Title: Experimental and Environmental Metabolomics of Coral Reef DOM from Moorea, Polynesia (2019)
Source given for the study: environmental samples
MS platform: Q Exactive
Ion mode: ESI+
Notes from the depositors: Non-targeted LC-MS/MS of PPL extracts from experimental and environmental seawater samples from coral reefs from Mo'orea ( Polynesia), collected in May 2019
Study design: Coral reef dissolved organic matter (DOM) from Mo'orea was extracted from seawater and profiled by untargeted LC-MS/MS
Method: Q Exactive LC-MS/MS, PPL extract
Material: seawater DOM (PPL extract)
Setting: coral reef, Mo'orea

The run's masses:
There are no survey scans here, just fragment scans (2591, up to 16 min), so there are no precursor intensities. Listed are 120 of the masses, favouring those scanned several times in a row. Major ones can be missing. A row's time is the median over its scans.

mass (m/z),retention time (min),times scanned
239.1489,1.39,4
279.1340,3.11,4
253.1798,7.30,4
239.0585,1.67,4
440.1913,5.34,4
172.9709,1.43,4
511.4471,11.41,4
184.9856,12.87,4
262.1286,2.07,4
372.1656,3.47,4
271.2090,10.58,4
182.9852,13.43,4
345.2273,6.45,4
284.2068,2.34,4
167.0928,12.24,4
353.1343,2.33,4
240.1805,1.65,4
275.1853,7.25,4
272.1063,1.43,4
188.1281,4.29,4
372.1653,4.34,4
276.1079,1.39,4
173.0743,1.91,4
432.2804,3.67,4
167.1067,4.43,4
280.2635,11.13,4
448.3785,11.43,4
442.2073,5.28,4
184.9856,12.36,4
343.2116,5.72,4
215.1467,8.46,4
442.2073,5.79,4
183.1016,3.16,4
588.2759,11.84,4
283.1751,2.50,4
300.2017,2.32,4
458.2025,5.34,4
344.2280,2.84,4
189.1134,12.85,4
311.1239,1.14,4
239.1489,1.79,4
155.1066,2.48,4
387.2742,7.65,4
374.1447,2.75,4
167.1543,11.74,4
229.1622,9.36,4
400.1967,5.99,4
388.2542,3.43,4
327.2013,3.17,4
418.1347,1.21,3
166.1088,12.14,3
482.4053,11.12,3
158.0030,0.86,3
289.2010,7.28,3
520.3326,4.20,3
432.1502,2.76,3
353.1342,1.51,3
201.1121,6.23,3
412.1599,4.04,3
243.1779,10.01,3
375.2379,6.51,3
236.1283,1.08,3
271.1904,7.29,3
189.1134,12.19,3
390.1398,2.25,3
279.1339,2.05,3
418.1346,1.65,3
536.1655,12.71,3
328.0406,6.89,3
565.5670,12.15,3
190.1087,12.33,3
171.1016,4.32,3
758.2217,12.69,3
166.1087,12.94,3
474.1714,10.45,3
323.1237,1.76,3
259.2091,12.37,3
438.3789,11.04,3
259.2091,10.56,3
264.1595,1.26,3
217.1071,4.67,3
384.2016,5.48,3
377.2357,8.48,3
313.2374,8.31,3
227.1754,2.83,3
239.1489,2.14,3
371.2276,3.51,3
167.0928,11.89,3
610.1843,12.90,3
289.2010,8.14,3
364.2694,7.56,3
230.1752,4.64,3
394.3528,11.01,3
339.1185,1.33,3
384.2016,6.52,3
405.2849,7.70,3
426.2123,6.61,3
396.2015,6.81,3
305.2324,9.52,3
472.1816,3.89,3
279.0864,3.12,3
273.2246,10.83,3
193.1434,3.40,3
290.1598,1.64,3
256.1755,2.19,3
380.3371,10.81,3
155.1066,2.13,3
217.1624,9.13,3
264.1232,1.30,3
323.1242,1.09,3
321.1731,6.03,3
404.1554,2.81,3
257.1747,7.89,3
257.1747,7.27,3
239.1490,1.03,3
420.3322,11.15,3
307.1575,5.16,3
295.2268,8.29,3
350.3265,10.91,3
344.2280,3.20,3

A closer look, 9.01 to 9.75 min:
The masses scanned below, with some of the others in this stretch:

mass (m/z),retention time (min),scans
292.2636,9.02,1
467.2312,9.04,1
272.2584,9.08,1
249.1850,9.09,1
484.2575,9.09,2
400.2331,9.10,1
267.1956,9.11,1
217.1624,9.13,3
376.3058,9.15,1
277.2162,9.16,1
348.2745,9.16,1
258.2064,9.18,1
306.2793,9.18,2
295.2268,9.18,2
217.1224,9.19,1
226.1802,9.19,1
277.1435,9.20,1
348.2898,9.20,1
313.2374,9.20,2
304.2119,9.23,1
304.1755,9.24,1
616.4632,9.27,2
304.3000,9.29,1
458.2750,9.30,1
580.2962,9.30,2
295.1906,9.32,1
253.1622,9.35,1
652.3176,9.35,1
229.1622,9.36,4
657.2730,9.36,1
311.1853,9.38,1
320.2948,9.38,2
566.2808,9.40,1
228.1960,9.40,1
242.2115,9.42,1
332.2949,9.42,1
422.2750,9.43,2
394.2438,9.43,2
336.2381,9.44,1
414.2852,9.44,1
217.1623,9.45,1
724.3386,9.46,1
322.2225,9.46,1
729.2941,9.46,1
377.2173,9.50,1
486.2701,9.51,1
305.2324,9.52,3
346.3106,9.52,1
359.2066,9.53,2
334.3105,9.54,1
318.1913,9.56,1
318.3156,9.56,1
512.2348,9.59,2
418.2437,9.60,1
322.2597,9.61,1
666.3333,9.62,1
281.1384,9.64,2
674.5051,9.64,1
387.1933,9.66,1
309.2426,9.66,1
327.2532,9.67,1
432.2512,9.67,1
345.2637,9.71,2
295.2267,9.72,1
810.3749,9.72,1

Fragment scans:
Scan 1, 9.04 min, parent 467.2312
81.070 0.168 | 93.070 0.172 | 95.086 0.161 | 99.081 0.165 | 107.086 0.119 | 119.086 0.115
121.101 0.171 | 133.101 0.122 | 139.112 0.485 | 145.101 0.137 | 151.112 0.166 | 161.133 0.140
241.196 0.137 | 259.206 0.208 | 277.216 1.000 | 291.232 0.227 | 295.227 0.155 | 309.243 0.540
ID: Ion formula probably C21H39O9S+. This ion alone may not settle the call. Confidence 0.89.
Peak formulas, by exact mass: m/z 81.070 C6H9+ | m/z 93.070 C7H9+ | m/z 95.086 C7H11+ | m/z 99.081 C6H11O+ | m/z 107.086 C8H11+ | m/z 119.086 C9H11+ | m/z 121.101 C9H13+ | m/z 133.101 C10H13+ | m/z 139.112 C9H15O+ | m/z 145.101 C11H13+ | m/z 151.112 C10H15O+ | m/z 161.133 C12H17+ | m/z 241.196 C18H25+ | m/z 259.206 C18H27O+ | m/z 277.216 C18H29O2+ | m/z 291.232 C19H31O2+ | m/z 295.227 C18H31O3+ | m/z 309.243 C19H33O3+

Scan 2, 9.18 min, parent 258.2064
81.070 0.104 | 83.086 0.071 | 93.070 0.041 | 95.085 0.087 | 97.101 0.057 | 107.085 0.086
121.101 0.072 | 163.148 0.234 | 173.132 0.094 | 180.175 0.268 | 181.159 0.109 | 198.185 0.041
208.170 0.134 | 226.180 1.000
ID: The ion is C14H28NO3+. Confidence 1.00. Class: Fatty Acyls.
Peak formulas, by exact mass: m/z 81.070 C6H9+ | m/z 83.086 C6H11+ | m/z 93.070 C7H9+ | m/z 95.085 C7H11+ | m/z 97.101 C7H13+ | m/z 107.085 C8H11+ | m/z 121.101 C9H13+ | m/z 163.148 C12H19+ | m/z 173.132 C13H17+ | m/z 180.175 C12H22N+ loss of C2H6O3 | m/z 181.159 C12H21O+ loss of C2H7NO2 | m/z 198.185 C12H24NO+ loss of C2H4O2 | m/z 208.170 C13H22NO+ | m/z 226.180 C13H24NO2+ loss of CH4O

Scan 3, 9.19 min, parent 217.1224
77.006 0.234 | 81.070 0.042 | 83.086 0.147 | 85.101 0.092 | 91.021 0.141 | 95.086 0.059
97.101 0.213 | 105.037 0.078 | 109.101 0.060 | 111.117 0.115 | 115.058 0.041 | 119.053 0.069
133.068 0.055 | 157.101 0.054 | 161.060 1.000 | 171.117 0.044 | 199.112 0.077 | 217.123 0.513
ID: The ion is C14H17O2+. Confidence 1.00.
Peak formulas, by exact mass: m/z 81.070 C6H9+ | m/z 83.086 C6H11+ | m/z 85.101 C6H13+ | m/z 95.086 C7H11+ | m/z 97.101 C7H13+ | m/z 109.101 C8H13+ | m/z 157.101 C12H13+ loss of C2H4O2 | m/z 161.060 C10H9O2+ loss of C4H8 | m/z 171.117 C13H15+ loss of CH2O2 | m/z 199.112 C14H15O+ loss of H2O | m/z 217.123 precursor

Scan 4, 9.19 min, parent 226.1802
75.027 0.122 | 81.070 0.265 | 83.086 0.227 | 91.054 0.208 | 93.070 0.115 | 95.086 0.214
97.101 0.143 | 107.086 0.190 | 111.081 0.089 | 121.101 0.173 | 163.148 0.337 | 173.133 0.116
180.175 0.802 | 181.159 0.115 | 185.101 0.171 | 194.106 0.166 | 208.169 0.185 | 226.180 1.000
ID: Level 3: related to the [M+H-H2O]+ ion of Brassylic acid, O=C(O)CCCCCCCCCCCC(=O)O, with +HN -O (-0.9840 Da). That gives C13H24NO2+. The link is tentative.
Peak formulas, by exact mass: m/z 81.070 C6H9+ | m/z 83.086 C6H11+ | m/z 91.054 C7H7+ | m/z 93.070 C7H9+ | m/z 95.086 C7H11+ | m/z 97.101 C7H13+ | m/z 107.086 C8H11+ | m/z 111.081 C7H11O+ | m/z 121.101 C9H13+ | m/z 163.148 C12H19+ loss of CH5NO2 | m/z 173.133 C13H17+ loss of 2 H2O + NH3 | m/z 180.175 C12H22N+ loss of CH2O2 | m/z 181.159 C12H21O+ loss of CH3NO | m/z 208.169 C13H22NO+ loss of H2O | m/z 226.180 precursor

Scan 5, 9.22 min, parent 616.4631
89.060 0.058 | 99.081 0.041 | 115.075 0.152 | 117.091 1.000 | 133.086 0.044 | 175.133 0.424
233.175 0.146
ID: PPG (10), CC(O)COC(C)COC(C)COC(C)COC(C)COC(C)COC(C)COC(C)COC(C)COC(C)CO or a close isomer (C30H62O11, [M+NH4]+). Confidence 0.94. Class: Organooxygen compounds.
Peak formulas, by exact mass: m/z 89.060 C4H9O2+ | m/z 99.081 C6H11O+ | m/z 115.075 C6H11O2+ | m/z 117.091 C6H13O2+ | m/z 133.086 C6H13O3+ | m/z 175.133 C9H19O3+ | m/z 233.175 C12H25O4+
Possible structures for C30H62O11 [M+NH4]+ (probability): PPG (10), CC(O)COC(C)COC(C)COC(C)COC(C)COC(C)COC(C)COC(C)COC(C)COC(C)CO: 0.48 | CC(O)COC(C)COC(C)COC(C)COC(C)COCC(C)OCC(C)OCC(C)OCC(C)OCC(C)O: 0.10 | other: 0.42

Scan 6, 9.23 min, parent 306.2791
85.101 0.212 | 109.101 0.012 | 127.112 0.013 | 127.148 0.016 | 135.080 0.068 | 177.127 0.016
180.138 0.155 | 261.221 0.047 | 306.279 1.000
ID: Ion C20H36NO+, likely [M+H]+ of C20H35NO; structure open. Confidence 0.80. Class: Benzene and substituted derivatives.
Peak formulas, by exact mass: m/z 85.101 C6H13+ | m/z 109.101 C8H13+ | m/z 127.112 C8H15O+ | m/z 127.148 C9H19+ | m/z 135.080 C9H11O+ | m/z 177.127 C12H17O+ | m/z 180.138 C11H18NO+ | m/z 261.221 C18H29O+ loss of C2H7N | m/z 306.279 precursor

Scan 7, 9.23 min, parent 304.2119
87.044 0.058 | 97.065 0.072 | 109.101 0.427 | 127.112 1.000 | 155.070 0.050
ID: Ion C15H30NO5+, likely [M+NH4]+ of C15H26O5; structure open. Confidence 0.72.
Peak formulas, by exact mass: m/z 87.044 C4H7O2+ | m/z 97.065 C6H9O+ | m/z 109.101 C8H13+ | m/z 127.112 C8H15O+ | m/z 155.070 C8H11O3+

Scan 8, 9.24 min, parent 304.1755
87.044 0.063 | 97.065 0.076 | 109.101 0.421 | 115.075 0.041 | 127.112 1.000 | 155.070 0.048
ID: The ion is C14H26NO6+. Confidence 0.98.
Peak formulas, by exact mass: m/z 87.044 C4H7O2+ | m/z 97.065 C6H9O+ | m/z 109.101 C8H13+ | m/z 115.075 C6H11O2+ | m/z 127.112 C8H15O+ | m/z 155.070 C8H11O3+

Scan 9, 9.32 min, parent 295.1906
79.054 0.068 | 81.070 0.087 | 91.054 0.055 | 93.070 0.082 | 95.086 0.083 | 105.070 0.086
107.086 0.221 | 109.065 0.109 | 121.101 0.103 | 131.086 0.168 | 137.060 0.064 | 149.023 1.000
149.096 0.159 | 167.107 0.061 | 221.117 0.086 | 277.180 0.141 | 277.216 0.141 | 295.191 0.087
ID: The ion is C17H27O4+. Confidence 1.00.
Peak formulas, by exact mass: m/z 79.054 C6H7+ | m/z 81.070 C6H9+ | m/z 91.054 C7H7+ | m/z 93.070 C7H9+ | m/z 95.086 C7H11+ | m/z 105.070 C8H9+ | m/z 107.086 C8H11+ | m/z 109.065 C7H9O+ | m/z 121.101 C9H13+ | m/z 131.086 C10H11+ | m/z 137.060 C8H9O2+ | m/z 149.023 C8H5O3+ | m/z 149.096 C10H13O+ | m/z 167.107 C10H15O2+ | m/z 221.117 C13H17O3+ loss of C4H10O | m/z 277.180 C17H25O3+ loss of H2O | m/z 295.191 precursor

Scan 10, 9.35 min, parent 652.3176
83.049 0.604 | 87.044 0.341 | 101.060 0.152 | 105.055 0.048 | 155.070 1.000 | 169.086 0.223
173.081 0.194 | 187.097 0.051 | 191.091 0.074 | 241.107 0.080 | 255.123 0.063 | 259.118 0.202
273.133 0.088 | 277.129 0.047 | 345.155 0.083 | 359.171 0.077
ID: Ion C29H50NO15+, likely [M+NH4]+ of C29H46O15; structure open. Confidence 0.99.
Peak formulas, by exact mass: m/z 83.049 C5H7O+ | m/z 87.044 C4H7O2+ | m/z 101.060 C5H9O2+ | m/z 105.055 C4H9O3+ | m/z 155.070 C8H11O3+ | m/z 169.086 C9H13O3+ | m/z 173.081 C8H13O4+ | m/z 187.097 C9H15O4+ | m/z 191.091 C8H15O5+ | m/z 241.107 C12H17O5+ | m/z 255.123 C13H19O5+ | m/z 259.118 C12H19O6+ | m/z 273.133 C13H21O6+ | m/z 277.129 C12H21O7+ | m/z 345.155 C16H25O8+ | m/z 359.171 C17H27O8+

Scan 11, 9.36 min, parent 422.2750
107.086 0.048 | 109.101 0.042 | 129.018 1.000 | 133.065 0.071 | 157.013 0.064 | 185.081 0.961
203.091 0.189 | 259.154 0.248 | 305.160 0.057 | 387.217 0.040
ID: Ion C20H40NO8+, likely [M+NH4]+ of C20H36O8; structure open. Confidence 0.99.
Peak formulas, by exact mass: m/z 107.086 C8H11+ | m/z 109.101 C8H13+ | m/z 129.018 C5H5O4+ | m/z 133.065 C9H9O+ | m/z 157.013 C6H5O5+ | m/z 185.081 C9H13O4+ | m/z 203.091 C9H15O5+ | m/z 259.154 C13H23O5+ | m/z 305.160 C14H25O7+

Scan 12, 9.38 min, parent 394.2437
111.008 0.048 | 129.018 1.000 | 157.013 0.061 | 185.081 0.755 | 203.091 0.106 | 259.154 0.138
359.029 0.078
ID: Ion C18H36NO8+, likely [M+NH4]+ of C18H32O8; structure open. Confidence 0.98. Class: Carboxylic acids and derivatives.
Peak formulas, by exact mass: m/z 111.008 C5H3O3+ | m/z 129.018 C5H5O4+ | m/z 157.013 C6H5O5+ | m/z 185.081 C9H13O4+ | m/z 203.091 C9H15O5+ | m/z 259.154 C13H23O5+

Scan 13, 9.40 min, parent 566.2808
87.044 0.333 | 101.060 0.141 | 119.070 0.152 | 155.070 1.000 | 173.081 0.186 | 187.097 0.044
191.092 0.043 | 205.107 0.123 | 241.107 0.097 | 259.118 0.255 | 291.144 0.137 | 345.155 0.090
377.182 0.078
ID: Ion C25H44NO13+, likely [M+NH4]+ of C25H40O13; structure open. Confidence 0.99. Class: Carboxylic acids and derivatives.
Peak formulas, by exact mass: m/z 87.044 C4H7O2+ | m/z 101.060 C5H9O2+ | m/z 119.070 C5H11O3+ | m/z 155.070 C8H11O3+ | m/z 173.081 C8H13O4+ | m/z 187.097 C9H15O4+ | m/z 191.092 C8H15O5+ | m/z 205.107 C9H17O5+ | m/z 241.107 C12H17O5+ | m/z 259.118 C12H19O6+ | m/z 291.144 C13H23O7+ | m/z 345.155 C16H25O8+ | m/z 377.182 C17H29O9+
Possible structures for C25H40O13 [M+NH4]+ (probability): COC(=O)CC(C)OC(=O)CC(C)OC(=O)CC(C)OC(=O)CC(C)OC(=O)CC(C)OC(=O)CC(C)O (in silico): 0.16 | other: 0.84

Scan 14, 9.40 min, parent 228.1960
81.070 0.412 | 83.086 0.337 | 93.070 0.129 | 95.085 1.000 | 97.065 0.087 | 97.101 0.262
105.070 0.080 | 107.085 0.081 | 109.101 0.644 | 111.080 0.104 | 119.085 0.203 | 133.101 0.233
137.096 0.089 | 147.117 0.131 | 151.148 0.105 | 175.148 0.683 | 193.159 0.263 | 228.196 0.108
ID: The ion is C13H26NO2+. Confidence 1.00.
Peak formulas, by exact mass: m/z 81.070 C6H9+ | m/z 83.086 C6H11+ | m/z 93.070 C7H9+ | m/z 95.085 C7H11+ | m/z 97.065 C6H9O+ | m/z 97.101 C7H13+ | m/z 105.070 C8H9+ | m/z 107.085 C8H11+ | m/z 109.101 C8H13+ | m/z 111.080 C7H11O+ | m/z 119.085 C9H11+ | m/z 133.101 C10H13+ | m/z 147.117 C11H15+ | m/z 151.148 C11H19+ loss of C2H7NO2 | m/z 175.148 C13H19+ loss of 2 H2O + NH3 | m/z 193.159 C13H21O+ loss of H2O + NH3 | m/z 228.196 precursor

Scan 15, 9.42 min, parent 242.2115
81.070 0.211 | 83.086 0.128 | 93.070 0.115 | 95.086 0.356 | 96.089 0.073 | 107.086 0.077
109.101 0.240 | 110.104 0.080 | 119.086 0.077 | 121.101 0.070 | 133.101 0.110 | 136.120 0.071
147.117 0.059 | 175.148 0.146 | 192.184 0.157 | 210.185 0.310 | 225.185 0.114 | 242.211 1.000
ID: The ion is C14H28NO2+. Confidence 1.00.
Peak formulas, by exact mass: m/z 81.070 C6H9+ | m/z 83.086 C6H11+ | m/z 93.070 C7H9+ | m/z 95.086 C7H11+ | m/z 107.086 C8H11+ | m/z 109.101 C8H13+ | m/z 119.086 C9H11+ | m/z 121.101 C9H13+ | m/z 133.101 C10H13+ | m/z 147.117 C11H15+ | m/z 175.148 C13H19+ | m/z 210.185 C13H24NO+ loss of CH4O | m/z 225.185 C14H25O2+ loss of NH3 | m/z 242.211 precursor

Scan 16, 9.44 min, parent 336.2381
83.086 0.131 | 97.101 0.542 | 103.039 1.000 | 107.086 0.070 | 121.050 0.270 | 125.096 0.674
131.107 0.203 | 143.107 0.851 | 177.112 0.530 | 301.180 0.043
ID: Ion C16H34NO6+, likely [M+NH4]+ of C16H30O6; structure open. Confidence 0.99. Class: Carboxylic acids and derivatives.
Peak formulas, by exact mass: m/z 83.086 C6H11+ | m/z 97.101 C7H13+ | m/z 103.039 C4H7O3+ | m/z 107.086 C8H11+ | m/z 121.050 C4H9O4+ | m/z 125.096 C8H13O+ | m/z 131.107 C7H15O2+ | m/z 143.107 C8H15O2+ | m/z 177.112 C8H17O4+

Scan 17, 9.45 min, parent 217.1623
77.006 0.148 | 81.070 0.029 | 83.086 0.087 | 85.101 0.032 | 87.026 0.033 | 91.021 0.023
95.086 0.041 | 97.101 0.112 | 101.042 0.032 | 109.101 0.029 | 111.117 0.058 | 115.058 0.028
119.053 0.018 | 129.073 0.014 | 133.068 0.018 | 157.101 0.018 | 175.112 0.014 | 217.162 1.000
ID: Ion C12H25OS+, likely [M+H]+ of C12H24OS; structure open. Confidence 0.98.
Peak formulas, by exact mass: m/z 77.006 C2H5OS+ | m/z 81.070 C6H9+ | m/z 83.086 C6H11+ | m/z 85.101 C6H13+ | m/z 87.026 C4H7S+ | m/z 91.021 C3H7OS+ | m/z 95.086 C7H11+ | m/z 97.101 C7H13+ | m/z 101.042 C5H9S+ | m/z 109.101 C8H13+ | m/z 111.117 C8H15+ | m/z 115.058 C6H11S+ | m/z 119.053 C5H11OS+ loss of C7H14 | m/z 129.073 C7H13S+ loss of C5H12O | m/z 133.068 C6H13OS+ loss of C6H12 | m/z 217.162 precursor

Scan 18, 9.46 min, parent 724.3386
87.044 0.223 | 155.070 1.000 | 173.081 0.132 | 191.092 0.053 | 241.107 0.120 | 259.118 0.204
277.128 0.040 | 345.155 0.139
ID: Ion C32H54NO17+, likely [M+NH4]+ of C32H50O17; structure open. Confidence 1.00.
Peak formulas, by exact mass: m/z 87.044 C4H7O2+ | m/z 155.070 C8H11O3+ | m/z 173.081 C8H13O4+ | m/z 191.092 C8H15O5+ | m/z 241.107 C12H17O5+ | m/z 259.118 C12H19O6+ | m/z 277.128 C12H21O7+ | m/z 345.155 C16H25O8+
Possible structures for C32H50O17 [M+NH4]+ (probability): CC(O)CC(=O)OC(C)CC(=O)OC(C)CC(=O)OC(C)CC(=O)OC(C)CC(=O)OC(C)CC(=O)OC(C)CC(=O)OC(C)CC(=O)O (in silico): 0.24 | other: 0.76

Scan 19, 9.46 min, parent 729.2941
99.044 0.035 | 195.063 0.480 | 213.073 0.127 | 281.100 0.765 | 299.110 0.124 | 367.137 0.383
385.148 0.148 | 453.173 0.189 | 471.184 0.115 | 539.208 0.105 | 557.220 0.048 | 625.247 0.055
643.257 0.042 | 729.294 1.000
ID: Comes out with scan 18, and together they fit one molecule, C32H50O17, as [M+NH4]+ there and [M+Na]+ here. So this ion is probably C32H50NaO17+.
Peak formulas, by exact mass: m/z 99.044 C5H7O2+ | m/z 195.063 C8H12NaO4+ | m/z 213.073 C8H14NaO5+ | m/z 281.100 C12H18NaO6+ | m/z 299.110 C12H20NaO7+ | m/z 367.137 C16H24NaO8+ | m/z 385.148 C16H26NaO9+ | m/z 453.173 C20H30NaO10+ | m/z 471.184 C20H32NaO11+ | m/z 557.220 C24H38NaO13+ | m/z 625.247 C28H42NaO14+ | m/z 643.257 C28H44NaO15+ loss of C4H6O2 | m/z 729.294 precursor
Possible structures for C32H50O17 [M+Na]+ (probability): CC(O)CC(=O)OC(C)CC(=O)OC(C)CC(=O)OC(C)CC(=O)OC(C)CC(=O)OC(C)CC(=O)OC(C)CC(=O)OC(C)CC(=O)O (in silico): 0.23 | other: 0.77

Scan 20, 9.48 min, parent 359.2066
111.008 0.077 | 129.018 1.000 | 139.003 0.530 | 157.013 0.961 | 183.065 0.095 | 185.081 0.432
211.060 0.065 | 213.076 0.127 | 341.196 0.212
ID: The ion is C18H31O7+. Confidence 1.00. Class: Carboxylic acids and derivatives.
Peak formulas, by exact mass: m/z 111.008 C5H3O3+ | m/z 129.018 C5H5O4+ | m/z 157.013 C6H5O5+ | m/z 183.065 C9H11O4+ | m/z 185.081 C9H13O4+ | m/z 213.076 C10H13O5+ | m/z 341.196 C18H29O6+ loss of H2O

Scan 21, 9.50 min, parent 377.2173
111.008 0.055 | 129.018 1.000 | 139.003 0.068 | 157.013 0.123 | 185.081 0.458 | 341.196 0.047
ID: Elutes with scan 12, and the two masses fit one molecule, C18H32O8, as [M+NH4]+ there and [M+H]+ here. So this ion is probably C18H33O8+.
Peak formulas, by exact mass: m/z 111.008 C5H3O3+ | m/z 129.018 C5H5O4+ | m/z 157.013 C6H5O5+ | m/z 185.081 C9H13O4+ | m/z 341.196 C18H29O6+ loss of 2 H2O

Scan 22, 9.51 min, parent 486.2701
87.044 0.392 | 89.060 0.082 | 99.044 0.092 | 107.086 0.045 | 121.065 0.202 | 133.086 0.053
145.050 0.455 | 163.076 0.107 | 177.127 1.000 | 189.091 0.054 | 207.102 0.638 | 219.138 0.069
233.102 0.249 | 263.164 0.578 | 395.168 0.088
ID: Ion C24H40NO9+, likely [M+NH4]+ of C24H36O9; structure open. Confidence 0.95.
Peak formulas, by exact mass: m/z 87.044 C4H7O2+ | m/z 89.060 C4H9O2+ | m/z 99.044 C5H7O2+ | m/z 107.086 C8H11+ | m/z 121.065 C8H9O+ | m/z 133.086 C6H13O3+ | m/z 145.050 C6H9O4+ | m/z 163.076 C10H11O2+ | m/z 177.127 C12H17O+ | m/z 189.091 C12H13O2+ | m/z 207.102 C12H15O3+ | m/z 219.138 C14H19O2+ | m/z 233.102 C10H17O6+ | m/z 263.164 C16H23O3+
Possible structures for C24H36O9 [M+NH4]+ (probability): Cc1cc(CCC(=O)OCCOCCOCCOC(=O)CCC(=O)O)cc(C(C)(C)C)c1O (in silico): 0.17 | other: 0.83

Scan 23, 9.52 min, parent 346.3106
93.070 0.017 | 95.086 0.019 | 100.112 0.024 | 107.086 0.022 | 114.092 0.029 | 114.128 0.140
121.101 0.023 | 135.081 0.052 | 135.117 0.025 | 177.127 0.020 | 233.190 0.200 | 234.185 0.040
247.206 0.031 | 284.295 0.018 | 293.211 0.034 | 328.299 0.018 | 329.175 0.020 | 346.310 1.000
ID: The ion is C23H40NO+. Confidence 1.00.
Peak formulas, by exact mass: m/z 93.070 C7H9+ | m/z 95.086 C7H11+ | m/z 100.112 C6H14N+ | m/z 107.086 C8H11+ | m/z 114.092 C6H12NO+ | m/z 114.128 C7H16N+ | m/z 121.101 C9H13+ | m/z 135.081 C9H11O+ | m/z 135.117 C10H15+ | m/z 177.127 C12H17O+ | m/z 233.190 C16H25O+ | m/z 234.185 C15H24NO+ | m/z 247.206 C17H27O+ loss of C6H13N | m/z 346.310 precursor

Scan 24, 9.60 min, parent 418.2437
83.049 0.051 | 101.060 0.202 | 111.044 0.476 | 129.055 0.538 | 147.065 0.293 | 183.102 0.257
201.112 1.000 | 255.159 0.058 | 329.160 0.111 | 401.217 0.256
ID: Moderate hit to (AA-BD)2 cylic, O=C1CCCCC(=O)OCCCCOC(=O)CCCCC(=O)OCCCCO1; C20H32O8 as [M+NH4]+. The formula is firmer than the structure.
Peak formulas, by exact mass: m/z 83.049 C5H7O+ | m/z 101.060 C5H9O2+ | m/z 111.044 C6H7O2+ | m/z 129.055 C6H9O3+ | m/z 147.065 C6H11O4+ | m/z 183.102 C10H15O3+ | m/z 201.112 C10H17O4+ | m/z 255.159 C14H23O4+ | m/z 401.217 C20H33O8+ loss of NH3

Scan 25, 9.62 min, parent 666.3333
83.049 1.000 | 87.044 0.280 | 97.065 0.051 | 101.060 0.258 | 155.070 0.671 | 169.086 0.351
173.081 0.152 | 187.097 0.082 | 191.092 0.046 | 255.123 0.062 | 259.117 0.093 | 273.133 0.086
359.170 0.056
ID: Ion C30H52NO15+, likely [M+NH4]+ of C30H48O15; structure open. Confidence 0.98. Class: Carboxylic acids and derivatives.
Peak formulas, by exact mass: m/z 83.049 C5H7O+ | m/z 87.044 C4H7O2+ | m/z 97.065 C6H9O+ | m/z 101.060 C5H9O2+ | m/z 155.070 C8H11O3+ | m/z 169.086 C9H13O3+ | m/z 173.081 C8H13O4+ | m/z 187.097 C9H15O4+ | m/z 191.092 C8H15O5+ | m/z 255.123 C13H19O5+ | m/z 259.117 C12H19O6+ | m/z 273.133 C13H21O6+ | m/z 359.170 C17H27O8+

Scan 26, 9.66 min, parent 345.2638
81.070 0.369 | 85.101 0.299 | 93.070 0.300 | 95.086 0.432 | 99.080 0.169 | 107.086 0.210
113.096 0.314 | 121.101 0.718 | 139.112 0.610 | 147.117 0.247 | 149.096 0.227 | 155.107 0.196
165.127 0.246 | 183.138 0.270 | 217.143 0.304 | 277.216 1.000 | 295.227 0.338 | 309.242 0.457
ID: Tentatively the lipid FA 18:1;O3 methyl ester (C19H36O5, [M+H]+). Confidence 0.54.
Peak formulas, by exact mass: m/z 81.070 C6H9+ | m/z 85.101 C6H13+ | m/z 93.070 C7H9+ | m/z 95.086 C7H11+ | m/z 99.080 C6H11O+ | m/z 107.086 C8H11+ | m/z 113.096 C7H13O+ | m/z 121.101 C9H13+ | m/z 139.112 C9H15O+ | m/z 147.117 C11H15+ | m/z 149.096 C10H13O+ | m/z 155.107 C9H15O2+ | m/z 165.127 C11H17O+ | m/z 183.138 C11H19O2+ | m/z 217.143 C11H21O4+ | m/z 277.216 C18H29O2+ | m/z 295.227 C18H31O3+ | m/z 309.242 C19H33O3+ loss of 2 H2O

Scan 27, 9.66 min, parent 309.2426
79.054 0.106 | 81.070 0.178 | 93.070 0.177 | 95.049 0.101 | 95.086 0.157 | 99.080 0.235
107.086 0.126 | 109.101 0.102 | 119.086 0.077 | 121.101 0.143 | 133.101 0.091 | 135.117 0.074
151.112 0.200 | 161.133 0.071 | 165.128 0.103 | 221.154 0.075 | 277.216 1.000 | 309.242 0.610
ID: Comes out with scan 26, and together they fit one molecule, C19H36O5, as [M+H]+ there and [M+H-2H2O]+ here. The ion is then C19H33O3+.
Peak formulas, by exact mass: m/z 79.054 C6H7+ | m/z 81.070 C6H9+ | m/z 93.070 C7H9+ | m/z 95.049 C6H7O+ | m/z 95.086 C7H11+ | m/z 99.080 C6H11O+ | m/z 107.086 C8H11+ | m/z 109.101 C8H13+ | m/z 119.086 C9H11+ | m/z 121.101 C9H13+ | m/z 133.101 C10H13+ | m/z 135.117 C10H15+ | m/z 151.112 C10H15O+ | m/z 161.133 C12H17+ | m/z 165.128 C11H17O+ | m/z 221.154 C14H21O2+ loss of C5H12O | m/z 277.216 C18H29O2+ loss of CH4O | m/z 309.242 precursor

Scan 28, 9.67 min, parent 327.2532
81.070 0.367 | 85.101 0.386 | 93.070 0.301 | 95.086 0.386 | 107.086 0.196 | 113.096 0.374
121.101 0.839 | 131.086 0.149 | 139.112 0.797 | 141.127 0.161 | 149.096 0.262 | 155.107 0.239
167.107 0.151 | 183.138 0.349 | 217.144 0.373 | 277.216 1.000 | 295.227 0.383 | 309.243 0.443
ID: Comes out with scan 26, and together they fit one molecule, C19H36O5, as [M+H]+ there and [M+H-H2O]+ here. The ion is then C19H35O4+.
Peak formulas, by exact mass: m/z 81.070 C6H9+ | m/z 85.101 C6H13+ | m/z 93.070 C7H9+ | m/z 95.086 C7H11+ | m/z 107.086 C8H11+ | m/z 113.096 C7H13O+ | m/z 121.101 C9H13+ | m/z 131.086 C10H11+ | m/z 139.112 C9H15O+ | m/z 141.127 C9H17O+ | m/z 149.096 C10H13O+ | m/z 155.107 C9H15O2+ | m/z 167.107 C10H15O2+ | m/z 183.138 C11H19O2+ | m/z 217.144 C11H21O4+ | m/z 277.216 C18H29O2+ | m/z 295.227 C18H31O3+ loss of CH4O | m/z 309.243 C19H33O3+ loss of H2O

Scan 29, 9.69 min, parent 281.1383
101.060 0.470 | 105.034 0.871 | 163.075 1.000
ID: Ion C15H21O5+, likely [M+H]+ of C15H20O5; structure open. Confidence 0.98. Class: Benzene and substituted derivatives.
Peak formulas, by exact mass: m/z 101.060 C5H9O2+ | m/z 105.034 C7H5O+ | m/z 163.075 C10H11O2+

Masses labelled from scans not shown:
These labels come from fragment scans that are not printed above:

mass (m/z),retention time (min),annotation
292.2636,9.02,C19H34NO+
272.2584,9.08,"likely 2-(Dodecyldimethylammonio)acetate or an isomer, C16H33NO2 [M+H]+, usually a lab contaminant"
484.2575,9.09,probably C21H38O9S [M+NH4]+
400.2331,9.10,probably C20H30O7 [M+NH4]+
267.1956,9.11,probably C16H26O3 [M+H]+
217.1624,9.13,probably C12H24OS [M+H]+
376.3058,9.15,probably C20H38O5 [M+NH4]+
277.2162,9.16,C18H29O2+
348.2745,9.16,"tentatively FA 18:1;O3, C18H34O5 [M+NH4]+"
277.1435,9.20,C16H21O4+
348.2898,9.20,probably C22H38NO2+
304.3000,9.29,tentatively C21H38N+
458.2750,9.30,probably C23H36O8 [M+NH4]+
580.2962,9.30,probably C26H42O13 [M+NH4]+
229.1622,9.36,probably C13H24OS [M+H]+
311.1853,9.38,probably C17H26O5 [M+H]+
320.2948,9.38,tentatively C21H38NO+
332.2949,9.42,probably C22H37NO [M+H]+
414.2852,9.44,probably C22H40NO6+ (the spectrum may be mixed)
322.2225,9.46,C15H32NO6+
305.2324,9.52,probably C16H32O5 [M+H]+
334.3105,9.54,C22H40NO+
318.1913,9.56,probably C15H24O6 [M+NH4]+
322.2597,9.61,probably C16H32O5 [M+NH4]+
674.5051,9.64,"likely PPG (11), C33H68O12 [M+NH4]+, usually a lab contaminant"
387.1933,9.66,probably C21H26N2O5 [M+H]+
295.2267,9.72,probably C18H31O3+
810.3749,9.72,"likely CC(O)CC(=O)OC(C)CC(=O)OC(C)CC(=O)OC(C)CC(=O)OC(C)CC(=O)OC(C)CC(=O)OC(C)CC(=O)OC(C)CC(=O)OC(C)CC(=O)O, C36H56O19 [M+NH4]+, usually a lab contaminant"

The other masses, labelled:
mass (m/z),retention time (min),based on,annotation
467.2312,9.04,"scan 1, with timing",probably [M+H]+ of the molecule that gives 484.2575 (C21H38O9S)
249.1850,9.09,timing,probably [M+H-H2O]+ of the molecule that gives 267.1956 (C16H26O3)
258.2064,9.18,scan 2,C14H28NO3+
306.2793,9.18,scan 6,probably C20H35NO [M+H]+
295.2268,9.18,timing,probably [M+H-2H2O]+ of the molecule that gives 348.2745 (tentatively FA 18:1;O3)
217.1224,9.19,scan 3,C14H17O2+
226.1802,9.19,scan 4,C13H24NO2+
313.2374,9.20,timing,probably [M+H-H2O]+ of the molecule that gives 348.2745 (tentatively FA 18:1;O3)
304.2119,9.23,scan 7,probably C15H26O5 [M+NH4]+
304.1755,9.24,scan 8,C14H26NO6+
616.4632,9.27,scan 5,"PPG (10) or an isomer, C30H62O11 [M+NH4]+, usually a lab contaminant"
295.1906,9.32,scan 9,C17H27O4+
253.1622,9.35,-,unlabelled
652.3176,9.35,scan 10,probably C29H46O15 [M+NH4]+
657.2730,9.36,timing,probably [M+Na]+ of the molecule that gives 652.3176 (C29H46O15)
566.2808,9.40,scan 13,probably C25H40O13 [M+NH4]+
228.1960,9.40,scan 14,C13H26NO2+
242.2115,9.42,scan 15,C14H28NO2+
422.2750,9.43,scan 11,probably C20H36O8 [M+NH4]+
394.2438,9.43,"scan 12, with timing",probably [M+NH4]+ of the molecule that gives 377.2173 (C18H32O8)
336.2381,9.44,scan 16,probably C16H30O6 [M+NH4]+
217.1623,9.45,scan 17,probably C12H24OS [M+H]+
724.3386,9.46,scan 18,probably C32H50O17 [M+NH4]+
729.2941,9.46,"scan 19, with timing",probably [M+Na]+ of the molecule that gives 724.3386 (C32H50O17)
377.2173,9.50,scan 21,probably C18H32O8 [M+H]+
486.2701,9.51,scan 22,probably C24H36O9 [M+NH4]+
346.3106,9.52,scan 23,C23H40NO+
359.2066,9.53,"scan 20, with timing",probably [M+H-H2O]+ of the molecule that gives 377.2173 (C18H32O8)
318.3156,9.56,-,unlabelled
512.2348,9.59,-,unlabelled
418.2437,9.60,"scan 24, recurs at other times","tentatively (AA-BD)2 cylic or an isomer, C20H32O8 [M+NH4]+, usually a lab contaminant (perhaps background, or a peak's tail)"
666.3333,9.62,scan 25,probably C30H48O15 [M+NH4]+
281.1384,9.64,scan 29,probably C15H20O5 [M+H]+
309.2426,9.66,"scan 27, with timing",probably [M+H-2H2O]+ of the molecule that gives 345.2637 (tentatively FA 18:1;O3 methyl ester)
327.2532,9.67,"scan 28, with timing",probably [M+H-H2O]+ of the molecule that gives 345.2637 (tentatively FA 18:1;O3 methyl ester)
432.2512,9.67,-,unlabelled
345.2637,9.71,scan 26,"tentatively FA 18:1;O3 methyl ester, C19H36O5 [M+H]+"

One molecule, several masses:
- At 9.09 min, 2 masses probably come from one molecule, C21H38O9S: 484.2575 [M+NH4]+ and 467.2312 [M+H]+.
- At 9.11 min, 2 masses probably come from one molecule, C16H26O3: 267.1956 [M+H]+ and 249.1850 [M+H-H2O]+.
- At 9.16 min, 3 masses probably come from one molecule, tentatively FA 18:1;O3 (C18H34O5): 348.2745 [M+NH4]+, 313.2374 [M+H-H2O]+ and 295.2268 [M+H-2H2O]+.
- At 9.35 min, 2 masses probably come from one molecule, C29H46O15: 652.3176 [M+NH4]+ and 657.2730 [M+Na]+.
- At 9.46 min, 2 masses probably come from one molecule, C32H50O17: 724.3386 [M+NH4]+ and 729.2941 [M+Na]+.
- At 9.50 min, 3 masses probably come from one molecule, C18H32O8: 377.2173 [M+H]+, 394.2438 [M+NH4]+ and 359.2066 [M+H-H2O]+.
- At 9.71 min, 3 masses probably come from one molecule, tentatively FA 18:1;O3 methyl ester (C19H36O5): 345.2637 [M+H]+, 327.2532 [M+H-H2O]+ and 309.2426 [M+H-2H2O]+.